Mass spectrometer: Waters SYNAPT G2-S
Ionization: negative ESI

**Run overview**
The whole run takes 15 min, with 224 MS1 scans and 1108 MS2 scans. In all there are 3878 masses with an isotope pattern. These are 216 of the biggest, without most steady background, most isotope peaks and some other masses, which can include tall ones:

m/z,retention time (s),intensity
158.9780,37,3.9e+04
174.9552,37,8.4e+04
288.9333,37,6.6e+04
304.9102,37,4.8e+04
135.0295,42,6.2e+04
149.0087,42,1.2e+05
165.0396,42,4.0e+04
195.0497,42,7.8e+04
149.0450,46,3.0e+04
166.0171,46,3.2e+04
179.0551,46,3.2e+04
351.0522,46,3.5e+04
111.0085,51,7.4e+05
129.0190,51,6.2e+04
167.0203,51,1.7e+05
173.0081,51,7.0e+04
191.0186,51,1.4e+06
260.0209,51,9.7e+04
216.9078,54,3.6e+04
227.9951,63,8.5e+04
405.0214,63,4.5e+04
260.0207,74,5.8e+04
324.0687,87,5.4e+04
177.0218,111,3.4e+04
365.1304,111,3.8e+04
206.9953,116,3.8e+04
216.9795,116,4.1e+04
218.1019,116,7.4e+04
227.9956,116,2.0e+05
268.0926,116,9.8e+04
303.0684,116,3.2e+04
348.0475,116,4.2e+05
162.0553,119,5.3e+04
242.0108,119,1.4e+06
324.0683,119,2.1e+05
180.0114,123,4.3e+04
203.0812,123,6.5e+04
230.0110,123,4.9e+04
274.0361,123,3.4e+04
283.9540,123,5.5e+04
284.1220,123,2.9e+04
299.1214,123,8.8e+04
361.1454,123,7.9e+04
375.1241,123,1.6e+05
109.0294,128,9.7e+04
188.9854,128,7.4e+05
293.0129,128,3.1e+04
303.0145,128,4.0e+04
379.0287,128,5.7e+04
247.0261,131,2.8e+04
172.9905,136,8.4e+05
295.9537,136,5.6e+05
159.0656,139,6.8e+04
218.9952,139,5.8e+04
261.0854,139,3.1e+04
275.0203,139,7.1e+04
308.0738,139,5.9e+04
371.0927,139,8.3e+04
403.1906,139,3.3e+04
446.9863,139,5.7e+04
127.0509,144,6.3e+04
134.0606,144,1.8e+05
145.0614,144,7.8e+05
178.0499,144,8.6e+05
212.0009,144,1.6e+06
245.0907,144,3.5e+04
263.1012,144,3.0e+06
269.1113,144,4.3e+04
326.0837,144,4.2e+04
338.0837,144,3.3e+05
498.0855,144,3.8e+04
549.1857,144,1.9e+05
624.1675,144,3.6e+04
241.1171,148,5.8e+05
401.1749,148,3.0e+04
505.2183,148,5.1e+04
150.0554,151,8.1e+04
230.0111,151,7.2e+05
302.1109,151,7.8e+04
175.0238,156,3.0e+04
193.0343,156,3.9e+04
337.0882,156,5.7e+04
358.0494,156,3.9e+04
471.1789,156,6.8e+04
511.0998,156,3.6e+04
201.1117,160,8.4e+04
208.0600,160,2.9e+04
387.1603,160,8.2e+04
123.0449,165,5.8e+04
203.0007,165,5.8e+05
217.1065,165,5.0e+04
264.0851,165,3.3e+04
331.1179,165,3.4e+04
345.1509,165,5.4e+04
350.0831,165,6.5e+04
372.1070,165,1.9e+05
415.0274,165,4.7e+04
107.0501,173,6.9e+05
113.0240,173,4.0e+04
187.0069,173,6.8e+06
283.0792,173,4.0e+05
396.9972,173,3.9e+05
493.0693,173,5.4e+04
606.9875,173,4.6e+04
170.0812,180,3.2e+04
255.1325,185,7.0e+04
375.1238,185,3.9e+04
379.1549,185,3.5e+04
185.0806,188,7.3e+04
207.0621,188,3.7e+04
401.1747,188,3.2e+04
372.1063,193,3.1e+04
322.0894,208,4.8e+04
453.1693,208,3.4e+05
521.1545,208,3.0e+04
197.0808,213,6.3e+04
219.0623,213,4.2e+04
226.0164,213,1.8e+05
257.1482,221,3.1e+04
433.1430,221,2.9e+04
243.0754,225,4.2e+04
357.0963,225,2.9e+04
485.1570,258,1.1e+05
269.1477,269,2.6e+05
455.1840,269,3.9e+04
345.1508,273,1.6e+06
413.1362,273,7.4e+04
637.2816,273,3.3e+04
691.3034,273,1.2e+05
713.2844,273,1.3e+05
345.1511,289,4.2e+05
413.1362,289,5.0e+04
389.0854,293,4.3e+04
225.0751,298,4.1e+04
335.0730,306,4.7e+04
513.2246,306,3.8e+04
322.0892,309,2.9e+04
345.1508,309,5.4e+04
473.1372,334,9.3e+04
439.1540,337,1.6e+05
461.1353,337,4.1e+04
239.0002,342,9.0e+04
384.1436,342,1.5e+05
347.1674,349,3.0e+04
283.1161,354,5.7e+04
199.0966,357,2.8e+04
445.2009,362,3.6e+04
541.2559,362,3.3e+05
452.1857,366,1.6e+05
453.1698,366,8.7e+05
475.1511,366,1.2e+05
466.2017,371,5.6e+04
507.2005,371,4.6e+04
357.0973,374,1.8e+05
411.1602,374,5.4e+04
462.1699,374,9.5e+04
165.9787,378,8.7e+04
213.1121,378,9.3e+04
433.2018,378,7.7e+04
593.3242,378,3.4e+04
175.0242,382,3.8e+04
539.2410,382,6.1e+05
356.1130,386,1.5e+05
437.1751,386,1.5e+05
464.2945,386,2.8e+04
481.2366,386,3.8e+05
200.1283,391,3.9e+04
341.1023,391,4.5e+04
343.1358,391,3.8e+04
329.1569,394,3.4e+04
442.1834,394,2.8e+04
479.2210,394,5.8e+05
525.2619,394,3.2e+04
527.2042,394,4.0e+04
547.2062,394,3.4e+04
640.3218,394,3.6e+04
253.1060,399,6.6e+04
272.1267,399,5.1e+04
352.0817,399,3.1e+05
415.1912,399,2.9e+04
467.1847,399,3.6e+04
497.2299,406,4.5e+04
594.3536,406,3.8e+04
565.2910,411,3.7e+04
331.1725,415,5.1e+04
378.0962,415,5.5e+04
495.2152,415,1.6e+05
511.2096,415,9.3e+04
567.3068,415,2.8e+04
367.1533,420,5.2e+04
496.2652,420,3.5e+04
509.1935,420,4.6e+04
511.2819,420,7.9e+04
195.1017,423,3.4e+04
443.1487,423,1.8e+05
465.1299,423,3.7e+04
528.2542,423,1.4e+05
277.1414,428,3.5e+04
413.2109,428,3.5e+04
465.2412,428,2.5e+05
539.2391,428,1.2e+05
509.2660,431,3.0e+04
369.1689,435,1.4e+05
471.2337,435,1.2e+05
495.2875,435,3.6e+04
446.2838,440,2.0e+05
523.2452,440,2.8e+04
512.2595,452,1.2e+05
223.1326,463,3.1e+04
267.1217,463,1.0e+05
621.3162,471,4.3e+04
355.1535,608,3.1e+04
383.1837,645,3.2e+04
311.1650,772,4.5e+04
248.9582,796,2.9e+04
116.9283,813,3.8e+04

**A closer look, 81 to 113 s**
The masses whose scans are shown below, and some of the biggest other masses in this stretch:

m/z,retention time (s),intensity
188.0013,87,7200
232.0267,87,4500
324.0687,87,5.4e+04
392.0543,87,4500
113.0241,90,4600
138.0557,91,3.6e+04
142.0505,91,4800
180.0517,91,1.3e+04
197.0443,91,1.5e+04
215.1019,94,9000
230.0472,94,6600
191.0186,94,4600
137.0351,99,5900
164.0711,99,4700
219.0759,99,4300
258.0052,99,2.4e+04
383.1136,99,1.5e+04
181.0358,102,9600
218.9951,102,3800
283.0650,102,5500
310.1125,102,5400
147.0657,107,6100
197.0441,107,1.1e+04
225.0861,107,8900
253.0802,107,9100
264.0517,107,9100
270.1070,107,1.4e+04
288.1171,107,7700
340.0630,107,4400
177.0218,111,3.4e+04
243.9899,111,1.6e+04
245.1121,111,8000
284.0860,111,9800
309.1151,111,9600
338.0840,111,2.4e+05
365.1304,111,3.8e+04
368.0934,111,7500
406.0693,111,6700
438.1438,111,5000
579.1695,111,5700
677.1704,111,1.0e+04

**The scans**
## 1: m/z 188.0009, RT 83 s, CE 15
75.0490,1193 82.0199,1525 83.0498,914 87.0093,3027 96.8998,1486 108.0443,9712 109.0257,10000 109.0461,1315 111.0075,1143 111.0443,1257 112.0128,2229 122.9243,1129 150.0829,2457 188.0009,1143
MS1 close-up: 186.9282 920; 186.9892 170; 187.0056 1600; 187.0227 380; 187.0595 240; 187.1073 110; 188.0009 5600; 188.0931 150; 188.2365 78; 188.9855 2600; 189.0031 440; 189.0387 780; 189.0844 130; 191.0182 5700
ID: The ion is C6H6NO4S-. This scan alone may not settle the call. Much of the strong signal is not assigned to this ion.

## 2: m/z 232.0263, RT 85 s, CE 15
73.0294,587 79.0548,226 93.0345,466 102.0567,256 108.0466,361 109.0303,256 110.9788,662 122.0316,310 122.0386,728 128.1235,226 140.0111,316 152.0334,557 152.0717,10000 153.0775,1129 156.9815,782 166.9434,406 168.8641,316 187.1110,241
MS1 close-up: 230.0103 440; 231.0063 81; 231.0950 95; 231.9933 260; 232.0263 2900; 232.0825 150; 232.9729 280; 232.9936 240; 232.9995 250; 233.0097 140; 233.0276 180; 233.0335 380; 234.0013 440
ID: Likely formula C8H11NO5S ([M-H]-, ion C8H10NO5S-). Confidence 0.95. Class: Organic sulfuric acids and derivatives.
Ranked candidates for C8H11NO5S [M-H]-: dopamine 3-O-sulfate, NCCc1ccc(O)c(OS(=O)(=O)O)c1: 0.10; dopamine 4-O-sulfate, NCCc1ccc(OS(=O)(=O)O)c(O)c1: 0.09; something else: 0.81
Peak formulas, by exact mass: 152.0717 C8H10NO2- (SO3 lost); 93.0345 C6H5O-; 73.0294 C3H5O2-

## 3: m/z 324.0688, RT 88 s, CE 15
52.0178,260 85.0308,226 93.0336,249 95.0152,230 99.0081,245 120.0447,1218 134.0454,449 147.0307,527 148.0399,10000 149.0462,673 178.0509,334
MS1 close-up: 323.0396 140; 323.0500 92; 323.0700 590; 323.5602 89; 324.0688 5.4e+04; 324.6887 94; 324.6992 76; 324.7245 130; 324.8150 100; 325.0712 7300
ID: Likely formula C14H15NO8 ([M-H]-, ion C14H14NO8-). Confidence 0.72.
Peak formulas, by exact mass: 148.0399 C8H6NO2-; 147.0307 C5H7O5-; 134.0454 C4H8NO4-; 120.0447 C7H6NO-

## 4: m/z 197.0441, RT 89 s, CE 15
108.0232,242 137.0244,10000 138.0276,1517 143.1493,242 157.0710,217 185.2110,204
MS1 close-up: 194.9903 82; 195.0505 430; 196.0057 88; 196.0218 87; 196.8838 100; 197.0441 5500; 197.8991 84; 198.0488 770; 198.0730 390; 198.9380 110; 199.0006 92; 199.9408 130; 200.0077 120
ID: The ion is C9H9O5-. Confidence 1.00.
Peak formulas, by exact mass: 137.0244 C7H5O3- (C2H4O2 lost)

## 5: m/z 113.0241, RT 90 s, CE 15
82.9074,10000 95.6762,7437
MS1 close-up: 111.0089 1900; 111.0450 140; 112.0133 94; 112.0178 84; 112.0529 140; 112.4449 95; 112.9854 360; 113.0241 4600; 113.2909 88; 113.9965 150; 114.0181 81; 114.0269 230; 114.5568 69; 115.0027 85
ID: Ion formula probably C5H5O3-. May be an in-source fragment. Much of the strong signal is not assigned to this ion.

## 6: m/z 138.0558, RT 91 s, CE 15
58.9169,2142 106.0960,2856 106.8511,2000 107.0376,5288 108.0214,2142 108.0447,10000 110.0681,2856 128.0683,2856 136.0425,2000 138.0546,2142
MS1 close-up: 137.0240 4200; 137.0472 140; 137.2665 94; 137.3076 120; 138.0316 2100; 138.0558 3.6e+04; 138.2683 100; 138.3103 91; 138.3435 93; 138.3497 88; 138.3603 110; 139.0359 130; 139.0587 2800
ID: Likely formula C7H9NO2 ([M-H]-, ion C7H8NO2-). Confidence 0.86.
Ranked candidates for C7H9NO2 [M-H]-: 2-(Hydroxymethyl)-6-methylpyridin-3-ol, Cc1ccc(O)c(CO)n1: 0.12; something else: 0.88
Peak formulas, by exact mass: 138.0546 C7H8NO2- (precursor); 108.0447 C6H6NO- (CH2O lost)

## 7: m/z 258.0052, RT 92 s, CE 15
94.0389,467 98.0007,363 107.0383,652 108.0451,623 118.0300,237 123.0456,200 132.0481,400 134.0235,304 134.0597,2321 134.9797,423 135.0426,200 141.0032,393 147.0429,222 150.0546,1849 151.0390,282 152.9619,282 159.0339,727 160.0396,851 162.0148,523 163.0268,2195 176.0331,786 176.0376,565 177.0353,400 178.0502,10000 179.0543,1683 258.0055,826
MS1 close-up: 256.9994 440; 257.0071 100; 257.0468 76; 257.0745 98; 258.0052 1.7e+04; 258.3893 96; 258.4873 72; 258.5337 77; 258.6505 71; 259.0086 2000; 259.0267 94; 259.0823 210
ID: Likely formula C9H9NO6S ([M-H]-, ion C9H8NO6S-). Confidence 0.95.
Peak formulas, by exact mass: 258.0055 C9H8NO6S- (precursor); 178.0502 C9H8NO3- (SO3 lost); 160.0396 C9H6NO2- (H2O4S lost); 108.0451 C6H6NO-

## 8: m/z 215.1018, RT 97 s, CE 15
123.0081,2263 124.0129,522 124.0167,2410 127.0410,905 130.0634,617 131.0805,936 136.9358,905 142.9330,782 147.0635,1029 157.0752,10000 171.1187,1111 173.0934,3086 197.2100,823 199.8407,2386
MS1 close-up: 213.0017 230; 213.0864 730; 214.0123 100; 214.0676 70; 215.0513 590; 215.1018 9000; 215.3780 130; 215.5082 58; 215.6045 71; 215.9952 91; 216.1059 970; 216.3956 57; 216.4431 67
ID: Likely 2,5-Bis(acetylamino)pentanoic acid, CC(=O)NCCCC(NC(C)=O)C(=O)O or a close isomer (C9H16N2O4, [M-H]-). Confidence 0.88. Class: Carboxylic acids and derivatives. This scan alone may not settle the call.
Ranked candidates for C9H16N2O4 [M-H]-: 2,5-Bis(acetylamino)pentanoic acid, CC(=O)NCCCC(NC(C)=O)C(=O)O: 0.36; N-acetyltheanine, CCNC(=O)CCC(NC(C)=O)C(=O)O: 0.03; something else: 0.61
Peak formulas, by exact mass: 173.0934 C7H13N2O3- (C2H2O lost); 127.0410 C6H7O3- (C3H8N2O lost)

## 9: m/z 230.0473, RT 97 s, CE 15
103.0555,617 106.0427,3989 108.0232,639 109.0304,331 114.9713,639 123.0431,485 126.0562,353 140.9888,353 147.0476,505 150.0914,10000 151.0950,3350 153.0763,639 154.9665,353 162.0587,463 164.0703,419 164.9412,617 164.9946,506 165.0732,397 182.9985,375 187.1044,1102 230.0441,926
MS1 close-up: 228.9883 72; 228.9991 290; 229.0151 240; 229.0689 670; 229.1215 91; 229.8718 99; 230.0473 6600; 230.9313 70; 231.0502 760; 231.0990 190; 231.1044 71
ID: Likely formula C9H13NO4S ([M-H]-, ion C9H12NO4S-). Confidence 0.84.
Ranked candidates for C9H13NO4S [M-H]-: CN(C)Cc1cccc(OS(=O)(=O)O)c1 (in silico): 0.13; something else: 0.87
Peak formulas, by exact mass: 150.0914 C9H12NO- (SO3 lost); 147.0476 C6H11O2S- (C3HNO2 lost); 103.0555 C8H7-

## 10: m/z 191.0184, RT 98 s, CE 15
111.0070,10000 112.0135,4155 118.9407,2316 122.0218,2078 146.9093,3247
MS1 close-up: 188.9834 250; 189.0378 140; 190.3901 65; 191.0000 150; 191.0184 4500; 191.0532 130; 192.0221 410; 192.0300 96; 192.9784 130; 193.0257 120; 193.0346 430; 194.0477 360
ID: The ion is C6H7O7-. This scan alone may not settle the call. Much of the strong signal is not assigned to this ion.

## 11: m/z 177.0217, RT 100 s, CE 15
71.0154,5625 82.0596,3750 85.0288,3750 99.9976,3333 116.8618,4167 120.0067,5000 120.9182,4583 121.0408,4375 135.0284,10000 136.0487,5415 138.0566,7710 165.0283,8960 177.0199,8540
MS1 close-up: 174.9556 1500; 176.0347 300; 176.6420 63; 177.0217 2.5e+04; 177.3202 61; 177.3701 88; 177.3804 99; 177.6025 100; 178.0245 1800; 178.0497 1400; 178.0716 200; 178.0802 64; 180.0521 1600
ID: Ion formula probably C6H7O6-. What was isolated is the M+2 isotope of that ion.

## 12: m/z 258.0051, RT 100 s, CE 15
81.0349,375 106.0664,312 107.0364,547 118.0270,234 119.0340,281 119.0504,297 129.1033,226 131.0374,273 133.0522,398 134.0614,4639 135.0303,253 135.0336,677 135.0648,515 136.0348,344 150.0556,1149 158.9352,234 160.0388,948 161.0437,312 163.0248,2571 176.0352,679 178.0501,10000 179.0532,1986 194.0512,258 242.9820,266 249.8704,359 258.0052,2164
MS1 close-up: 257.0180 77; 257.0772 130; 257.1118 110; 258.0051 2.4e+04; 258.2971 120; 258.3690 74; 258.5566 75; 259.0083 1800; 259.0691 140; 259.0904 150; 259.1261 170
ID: Likely formula C9H9NO6S ([M-H]-, ion C9H8NO6S-). Confidence 0.96.
Peak formulas, by exact mass: 258.0052 C9H8NO6S- (precursor); 178.0501 C9H8NO3- (SO3 lost); 176.0352 C9H6NO3- (H2O3S lost); 150.0556 C8H8NO2-; 134.0614 C8H8NO-

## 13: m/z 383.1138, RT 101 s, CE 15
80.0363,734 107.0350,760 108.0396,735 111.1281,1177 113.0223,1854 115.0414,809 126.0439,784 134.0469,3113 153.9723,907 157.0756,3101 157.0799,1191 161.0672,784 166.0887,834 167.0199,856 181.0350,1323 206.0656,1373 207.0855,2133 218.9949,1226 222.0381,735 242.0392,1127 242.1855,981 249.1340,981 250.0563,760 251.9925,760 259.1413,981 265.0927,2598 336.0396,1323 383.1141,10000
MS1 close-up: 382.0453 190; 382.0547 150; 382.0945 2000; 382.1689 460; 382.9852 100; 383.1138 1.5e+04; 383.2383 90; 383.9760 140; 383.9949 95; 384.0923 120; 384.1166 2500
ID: Ion formula probably C21H19O7-. This scan alone may not settle the call. Much of the strong signal is not assigned to this ion.

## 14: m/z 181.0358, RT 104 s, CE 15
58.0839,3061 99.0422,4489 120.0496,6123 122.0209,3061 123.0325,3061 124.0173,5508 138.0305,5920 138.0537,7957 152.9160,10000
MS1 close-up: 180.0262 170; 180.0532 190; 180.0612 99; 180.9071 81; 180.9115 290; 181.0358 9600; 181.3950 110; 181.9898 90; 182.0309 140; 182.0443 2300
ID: Comes out with scan 13, which has this ion among its fragments, so it may be a piece formed before the scan. Without that clue: The ion is C6H5N4O3-. This scan alone may not settle the call. Much of the strong signal is not assigned to this ion.

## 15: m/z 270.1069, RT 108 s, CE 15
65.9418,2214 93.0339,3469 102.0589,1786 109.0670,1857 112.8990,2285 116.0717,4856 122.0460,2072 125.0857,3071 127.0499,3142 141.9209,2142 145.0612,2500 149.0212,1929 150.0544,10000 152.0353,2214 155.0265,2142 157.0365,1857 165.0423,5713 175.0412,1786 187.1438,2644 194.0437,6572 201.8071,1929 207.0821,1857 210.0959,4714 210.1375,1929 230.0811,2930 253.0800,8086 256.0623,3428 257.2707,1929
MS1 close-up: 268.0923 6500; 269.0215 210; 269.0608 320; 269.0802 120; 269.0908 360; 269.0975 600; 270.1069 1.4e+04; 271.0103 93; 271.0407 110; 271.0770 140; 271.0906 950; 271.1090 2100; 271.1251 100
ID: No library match. No formula scored well. Neutral losses: NH3 to 253.0800.

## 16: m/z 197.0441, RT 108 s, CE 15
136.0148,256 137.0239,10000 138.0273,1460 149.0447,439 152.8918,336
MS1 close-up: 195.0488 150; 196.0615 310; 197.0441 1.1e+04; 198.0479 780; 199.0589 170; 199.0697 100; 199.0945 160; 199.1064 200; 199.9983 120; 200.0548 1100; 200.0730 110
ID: The ion is C9H9O5-. This scan alone may not settle the call. Confidence 0.97.
Peak formulas, by exact mass: 137.0239 C7H5O3- (C2H4O2 lost)

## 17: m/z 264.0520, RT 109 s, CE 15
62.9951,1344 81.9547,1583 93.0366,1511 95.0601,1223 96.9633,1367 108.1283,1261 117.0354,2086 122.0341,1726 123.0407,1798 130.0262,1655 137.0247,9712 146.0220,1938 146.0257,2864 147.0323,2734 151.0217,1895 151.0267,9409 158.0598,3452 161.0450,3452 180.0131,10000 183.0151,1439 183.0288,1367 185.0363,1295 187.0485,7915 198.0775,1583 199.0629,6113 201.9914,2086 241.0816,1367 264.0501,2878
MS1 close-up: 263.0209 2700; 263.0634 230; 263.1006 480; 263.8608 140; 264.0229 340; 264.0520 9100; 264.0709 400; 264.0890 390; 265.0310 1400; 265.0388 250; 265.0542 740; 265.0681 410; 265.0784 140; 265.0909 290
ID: Ion formula probably C12H10NO6-. This scan alone may not settle the call.

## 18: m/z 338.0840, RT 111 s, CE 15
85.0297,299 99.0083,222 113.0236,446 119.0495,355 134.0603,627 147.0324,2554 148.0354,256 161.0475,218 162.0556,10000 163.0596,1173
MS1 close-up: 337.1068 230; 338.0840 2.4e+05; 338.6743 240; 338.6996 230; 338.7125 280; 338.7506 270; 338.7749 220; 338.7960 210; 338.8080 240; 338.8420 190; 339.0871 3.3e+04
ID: Likely formula C15H17NO8 ([M-H]-, ion C15H16NO8-). Confidence 0.79.
Ranked candidates for C15H17NO8 [M-H]-: CC1C(=O)Nc2ccc(OC3OC(C(=O)O)C(O)C(O)C3O)cc21 (in silico): 0.14; something else: 0.86
Peak formulas, by exact mass: 162.0556 C9H8NO2-; 134.0603 C8H8NO-; 113.0236 C5H5O3-

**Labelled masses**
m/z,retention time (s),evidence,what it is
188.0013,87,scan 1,probably C6H6NO4S- (the spectrum may be mixed)
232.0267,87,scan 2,probably C8H11NO5S [M-H]-
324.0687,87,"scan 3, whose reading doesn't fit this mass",not assigned
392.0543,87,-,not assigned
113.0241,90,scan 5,tentatively C5H5O3- (the spectrum may be mixed)
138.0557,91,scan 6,probably C7H9NO2 [M-H]-
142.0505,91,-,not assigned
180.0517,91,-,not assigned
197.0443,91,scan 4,C9H9O5-
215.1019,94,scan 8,"likely 2,5-Bis(acetylamino)pentanoic acid or an isomer, C9H16N2O4 [M-H]-"
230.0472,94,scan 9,probably C9H13NO4S [M-H]-
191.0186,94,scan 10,probably C6H7O7- (the spectrum may be mixed)
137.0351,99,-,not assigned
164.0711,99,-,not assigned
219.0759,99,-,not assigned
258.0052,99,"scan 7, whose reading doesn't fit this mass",not assigned
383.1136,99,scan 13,tentatively C21H19O7- (the spectrum may be mixed)
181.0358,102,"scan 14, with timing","C6H5N4O3-, probably an in-source fragment of the molecule that gives 383.1136 (tentatively C21H19O7-)"
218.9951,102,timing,probably an in-source fragment of the molecule that gives 383.1136 (tentatively C21H19O7-)
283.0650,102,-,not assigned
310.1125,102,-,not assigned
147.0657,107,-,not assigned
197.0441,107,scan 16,probably C9H9O5-
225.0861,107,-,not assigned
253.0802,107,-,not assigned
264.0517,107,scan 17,tentatively C12H10NO6-
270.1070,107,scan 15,not assigned
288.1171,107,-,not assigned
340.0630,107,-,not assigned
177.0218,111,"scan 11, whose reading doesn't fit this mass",not assigned
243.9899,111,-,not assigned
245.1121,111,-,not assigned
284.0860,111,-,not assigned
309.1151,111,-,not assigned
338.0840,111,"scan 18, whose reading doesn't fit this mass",not assigned
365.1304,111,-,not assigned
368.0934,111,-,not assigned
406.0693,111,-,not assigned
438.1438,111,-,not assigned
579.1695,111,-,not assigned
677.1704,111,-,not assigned